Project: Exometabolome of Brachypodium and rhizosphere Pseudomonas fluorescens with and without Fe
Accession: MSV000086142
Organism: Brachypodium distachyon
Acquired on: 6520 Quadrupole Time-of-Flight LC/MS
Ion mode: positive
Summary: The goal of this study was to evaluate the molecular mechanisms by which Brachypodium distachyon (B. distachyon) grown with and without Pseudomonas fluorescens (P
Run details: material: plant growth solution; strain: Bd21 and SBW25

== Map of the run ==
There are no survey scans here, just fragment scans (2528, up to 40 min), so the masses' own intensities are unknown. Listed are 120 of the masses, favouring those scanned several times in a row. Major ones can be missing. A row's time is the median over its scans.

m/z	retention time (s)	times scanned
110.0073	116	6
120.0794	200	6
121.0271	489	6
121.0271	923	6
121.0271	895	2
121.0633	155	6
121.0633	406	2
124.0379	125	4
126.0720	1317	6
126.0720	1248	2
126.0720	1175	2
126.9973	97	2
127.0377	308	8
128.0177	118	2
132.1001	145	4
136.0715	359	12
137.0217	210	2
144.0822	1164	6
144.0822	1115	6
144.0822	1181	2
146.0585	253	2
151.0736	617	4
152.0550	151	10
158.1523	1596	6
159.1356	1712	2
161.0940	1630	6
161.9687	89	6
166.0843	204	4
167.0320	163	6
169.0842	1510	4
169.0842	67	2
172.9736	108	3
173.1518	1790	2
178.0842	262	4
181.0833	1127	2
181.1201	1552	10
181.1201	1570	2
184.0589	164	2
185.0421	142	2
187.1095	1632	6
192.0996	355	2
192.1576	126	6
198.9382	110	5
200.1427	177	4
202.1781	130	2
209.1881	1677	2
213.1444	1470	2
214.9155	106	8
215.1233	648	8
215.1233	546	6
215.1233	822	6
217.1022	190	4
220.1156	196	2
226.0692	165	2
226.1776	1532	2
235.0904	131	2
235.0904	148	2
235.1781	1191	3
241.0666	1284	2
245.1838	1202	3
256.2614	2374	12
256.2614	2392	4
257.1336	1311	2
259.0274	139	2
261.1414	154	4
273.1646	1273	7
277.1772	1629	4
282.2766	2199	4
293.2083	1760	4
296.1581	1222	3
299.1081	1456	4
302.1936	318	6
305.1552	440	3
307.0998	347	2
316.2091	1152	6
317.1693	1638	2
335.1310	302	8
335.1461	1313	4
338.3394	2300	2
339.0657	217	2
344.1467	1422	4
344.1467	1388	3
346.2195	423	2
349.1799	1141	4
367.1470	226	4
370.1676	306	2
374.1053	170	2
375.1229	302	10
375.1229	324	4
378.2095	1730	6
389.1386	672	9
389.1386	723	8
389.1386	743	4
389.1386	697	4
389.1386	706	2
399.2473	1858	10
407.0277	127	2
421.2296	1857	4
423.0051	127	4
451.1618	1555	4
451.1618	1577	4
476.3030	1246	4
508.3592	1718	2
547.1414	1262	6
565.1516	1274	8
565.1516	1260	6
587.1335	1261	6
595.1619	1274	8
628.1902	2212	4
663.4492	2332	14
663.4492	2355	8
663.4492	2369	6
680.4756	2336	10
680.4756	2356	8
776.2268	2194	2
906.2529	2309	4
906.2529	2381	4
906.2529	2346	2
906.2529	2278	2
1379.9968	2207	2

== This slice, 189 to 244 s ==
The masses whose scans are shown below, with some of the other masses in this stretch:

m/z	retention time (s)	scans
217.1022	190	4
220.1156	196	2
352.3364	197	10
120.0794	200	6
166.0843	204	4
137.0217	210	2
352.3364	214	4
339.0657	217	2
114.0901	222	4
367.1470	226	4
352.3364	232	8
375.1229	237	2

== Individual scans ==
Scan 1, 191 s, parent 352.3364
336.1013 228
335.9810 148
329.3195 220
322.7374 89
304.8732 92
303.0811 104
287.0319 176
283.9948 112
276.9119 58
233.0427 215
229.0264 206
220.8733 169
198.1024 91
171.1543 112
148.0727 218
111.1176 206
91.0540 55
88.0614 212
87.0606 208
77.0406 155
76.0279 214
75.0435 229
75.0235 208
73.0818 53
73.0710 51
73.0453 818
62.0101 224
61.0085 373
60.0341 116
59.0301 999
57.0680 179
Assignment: By mass alone: 91.0540 C7H7+, 75.0435 C3H7O2+.

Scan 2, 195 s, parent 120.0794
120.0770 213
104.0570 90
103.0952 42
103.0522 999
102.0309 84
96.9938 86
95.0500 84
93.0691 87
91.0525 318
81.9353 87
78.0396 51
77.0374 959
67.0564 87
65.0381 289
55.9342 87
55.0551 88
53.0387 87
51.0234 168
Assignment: The ion is C8H10N+. This scan alone may not settle the call.
Annotated peaks: 51.0234 C4H3+ (loss of C4H7N); 53.0387 C4H5+ (loss of C4H5N); 65.0381 C5H5+ (loss of C3H5N); 77.0374 C6H5+ (loss of C2H5N); 91.0525 C7H7+ (loss of CH3N); 93.0691 C7H9+ (loss of HCN)

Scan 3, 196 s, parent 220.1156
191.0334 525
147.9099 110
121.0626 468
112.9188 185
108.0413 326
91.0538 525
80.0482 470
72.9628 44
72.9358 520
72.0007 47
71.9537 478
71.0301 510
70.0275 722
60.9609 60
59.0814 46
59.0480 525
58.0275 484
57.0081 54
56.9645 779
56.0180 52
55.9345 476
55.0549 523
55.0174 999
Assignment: Tentative composition C9H18NO5+.

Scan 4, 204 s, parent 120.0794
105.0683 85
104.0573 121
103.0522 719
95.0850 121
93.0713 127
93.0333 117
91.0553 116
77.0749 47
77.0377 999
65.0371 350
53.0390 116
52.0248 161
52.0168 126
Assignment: The ion is C8H10N+.
Annotated peaks: 52.0168 C3H2N+ (loss of C5H8); 53.0390 C4H5+ (loss of C4H5N); 65.0371 C5H5+ (loss of C3H5N); 77.0377 C6H5+ (loss of C2H5N)

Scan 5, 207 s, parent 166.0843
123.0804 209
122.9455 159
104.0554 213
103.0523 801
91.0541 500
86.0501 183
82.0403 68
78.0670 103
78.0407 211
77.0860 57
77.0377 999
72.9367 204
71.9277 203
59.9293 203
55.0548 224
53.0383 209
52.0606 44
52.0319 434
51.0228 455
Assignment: The ion is C9H12NO2+.
Annotated peaks: 51.0228 C4H3+; 53.0383 C4H5+; 55.0548 C4H7+; 77.0377 C6H5+ (loss of C3H7NO2); 91.0541 C7H7+ (loss of C2H5NO2); 103.0523 C8H7+ (loss of CH5NO2); 123.0804 C8H11O+ (loss of HNCO)

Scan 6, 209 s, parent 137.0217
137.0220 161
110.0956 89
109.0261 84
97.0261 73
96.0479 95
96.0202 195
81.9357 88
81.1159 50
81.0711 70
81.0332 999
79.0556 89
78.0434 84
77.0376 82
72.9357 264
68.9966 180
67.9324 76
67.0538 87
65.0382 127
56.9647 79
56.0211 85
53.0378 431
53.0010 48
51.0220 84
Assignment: The ion is C7H5O3+.
Annotated peaks: 51.0220 C4H3+ (loss of C3H2O3); 53.0010 C3HO+ (loss of C4H4O2); 53.0378 C4H5+ (loss of C3O3); 65.0382 C5H5+ (loss of C2O3); 68.9966 C3HO2+ (loss of C4H4O); 81.0332 C5H5O+ (loss of C2O2); 96.0202 C5H4O2+•; 137.0220 precursor

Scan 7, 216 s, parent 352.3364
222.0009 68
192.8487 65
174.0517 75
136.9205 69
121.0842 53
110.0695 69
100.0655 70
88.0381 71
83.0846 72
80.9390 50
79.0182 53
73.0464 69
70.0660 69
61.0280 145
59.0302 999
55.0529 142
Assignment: By mass alone: 121.0842 C5H13O3+, 88.0381 C3H6NO2+, 83.0846 C6H11+, 79.0182 C5H3O+, 61.0280 C2H5O2+, 55.0529 C4H7+.

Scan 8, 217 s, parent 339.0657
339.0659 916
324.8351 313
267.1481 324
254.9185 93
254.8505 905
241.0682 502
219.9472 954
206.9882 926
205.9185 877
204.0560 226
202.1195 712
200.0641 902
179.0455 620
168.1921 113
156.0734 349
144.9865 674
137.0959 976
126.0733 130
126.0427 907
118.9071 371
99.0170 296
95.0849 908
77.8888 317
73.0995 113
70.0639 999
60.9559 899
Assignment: By mass alone: 137.0959 C9H13O+, 99.0170 C3H3N2O2+, 95.0849 C7H11+, 70.0639 C4H8N+. Candidate ion formulas, none certain: C14H16ClN4O2S+, score 0.14.

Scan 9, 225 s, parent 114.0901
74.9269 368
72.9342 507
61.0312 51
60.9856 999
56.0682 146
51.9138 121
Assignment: Tentative composition C6H12NO+. This scan alone may not settle the call. Much of the strong signal is not assigned to this ion.

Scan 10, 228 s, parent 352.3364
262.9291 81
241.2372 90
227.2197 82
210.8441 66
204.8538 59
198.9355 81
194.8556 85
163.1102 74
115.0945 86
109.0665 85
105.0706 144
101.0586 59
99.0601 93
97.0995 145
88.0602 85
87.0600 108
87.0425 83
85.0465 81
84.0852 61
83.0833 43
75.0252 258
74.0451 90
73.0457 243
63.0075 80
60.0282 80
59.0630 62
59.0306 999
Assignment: By mass alone: 97.0995 C7H13+, 87.0425 C4H7O2+.

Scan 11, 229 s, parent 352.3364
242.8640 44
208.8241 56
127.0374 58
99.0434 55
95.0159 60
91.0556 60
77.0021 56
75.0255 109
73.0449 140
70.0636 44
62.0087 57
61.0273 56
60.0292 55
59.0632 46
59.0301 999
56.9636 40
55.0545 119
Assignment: By mass alone: 61.0273 C2H5O2+, 55.0545 C4H7+.

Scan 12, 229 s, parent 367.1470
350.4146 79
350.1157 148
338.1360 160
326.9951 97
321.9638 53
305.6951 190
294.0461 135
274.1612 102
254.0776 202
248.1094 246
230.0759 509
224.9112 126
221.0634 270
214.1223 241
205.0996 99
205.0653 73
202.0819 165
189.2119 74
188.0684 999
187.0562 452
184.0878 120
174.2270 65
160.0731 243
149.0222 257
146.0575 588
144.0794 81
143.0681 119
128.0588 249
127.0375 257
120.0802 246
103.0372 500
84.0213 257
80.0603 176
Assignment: C17H23N2O7+; most likely C17H22N2O7 as [M+H]+. No structure assigned. This scan alone may not settle the call.
Annotated peaks: 103.0372 C4H7O3+; 120.0802 C8H10N+; 127.0375 C6H7O3+; 143.0681 C7H11O3+; 144.0794 C10H10N+; 149.0222 C8H5O3+; 184.0878 C13H12O+•; 188.0684 C11H10NO2+; 205.0996 C16H13+; 221.0634 C8H13O7+; 230.0759 C10H14O6+•; 248.1094 C10H18NO6+; 254.0776 C15H12NO3+

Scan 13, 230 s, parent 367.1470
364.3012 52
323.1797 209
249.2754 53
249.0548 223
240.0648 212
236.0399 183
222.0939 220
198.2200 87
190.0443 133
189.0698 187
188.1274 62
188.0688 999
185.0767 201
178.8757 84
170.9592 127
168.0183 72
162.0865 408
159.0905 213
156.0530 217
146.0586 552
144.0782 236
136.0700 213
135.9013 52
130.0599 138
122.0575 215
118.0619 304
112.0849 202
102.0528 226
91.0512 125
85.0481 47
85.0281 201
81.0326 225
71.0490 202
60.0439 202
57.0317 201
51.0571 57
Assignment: C17H23N2O7+; most likely C17H22N2O7 as [M+H]+. No structure assigned.
Annotated peaks: 60.0439 C2H6NO+; 71.0490 C4H7O+; 81.0326 C5H5O+; 85.0281 C4H5O2+; 146.0586 C9H8NO+; 159.0905 C10H11N2+; 188.0688 C11H10NO2+; 188.1274 C9H18NO3+; 222.0939 C8H16NO6+; 236.0399 C10H8N2O5+•; 240.0648 C14H10NO3+

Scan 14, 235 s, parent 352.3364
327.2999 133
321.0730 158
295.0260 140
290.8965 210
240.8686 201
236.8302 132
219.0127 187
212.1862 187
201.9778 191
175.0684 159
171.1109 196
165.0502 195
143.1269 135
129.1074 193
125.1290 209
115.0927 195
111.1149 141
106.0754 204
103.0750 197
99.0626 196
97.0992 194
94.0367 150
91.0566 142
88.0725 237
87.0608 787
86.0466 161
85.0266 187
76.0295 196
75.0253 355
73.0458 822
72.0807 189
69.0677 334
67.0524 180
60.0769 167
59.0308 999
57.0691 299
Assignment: By mass alone: 143.1269 C6H15N4+, 111.1149 C8H15+, 103.0750 C5H11O2+, 72.0807 C4H10N+, 57.0691 C4H9+.

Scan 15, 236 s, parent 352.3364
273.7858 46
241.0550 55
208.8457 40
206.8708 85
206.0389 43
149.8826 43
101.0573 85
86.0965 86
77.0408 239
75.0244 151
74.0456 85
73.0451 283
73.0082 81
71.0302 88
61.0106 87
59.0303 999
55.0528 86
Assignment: By mass alone: 86.0965 C5H12N+, 55.0528 C4H7+.

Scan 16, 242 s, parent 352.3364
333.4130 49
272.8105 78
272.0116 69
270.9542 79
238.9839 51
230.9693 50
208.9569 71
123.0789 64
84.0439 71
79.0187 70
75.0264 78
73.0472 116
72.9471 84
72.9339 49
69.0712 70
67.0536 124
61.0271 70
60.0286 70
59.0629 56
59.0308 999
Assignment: By mass alone: 84.0439 C4H6NO+, 67.0536 C5H7+, 61.0271 C2H5O2+.

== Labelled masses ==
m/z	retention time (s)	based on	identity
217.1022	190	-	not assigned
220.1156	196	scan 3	tentatively C9H18NO5+
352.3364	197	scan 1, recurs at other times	not assigned (perhaps background, or a peak's tail)
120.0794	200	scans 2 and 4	probably C8H10N+
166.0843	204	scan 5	C9H12NO2+
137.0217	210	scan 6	C7H5O3+
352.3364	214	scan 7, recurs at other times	not assigned (perhaps background, or a peak's tail)
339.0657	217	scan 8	not assigned
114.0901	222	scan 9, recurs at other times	tentatively C6H12NO+ (the spectrum may be mixed) (perhaps background, or a peak's tail)
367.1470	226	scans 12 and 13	probably C17H22N2O7 [M+H]+
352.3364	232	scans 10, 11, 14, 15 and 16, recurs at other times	not assigned (perhaps background, or a peak's tail)
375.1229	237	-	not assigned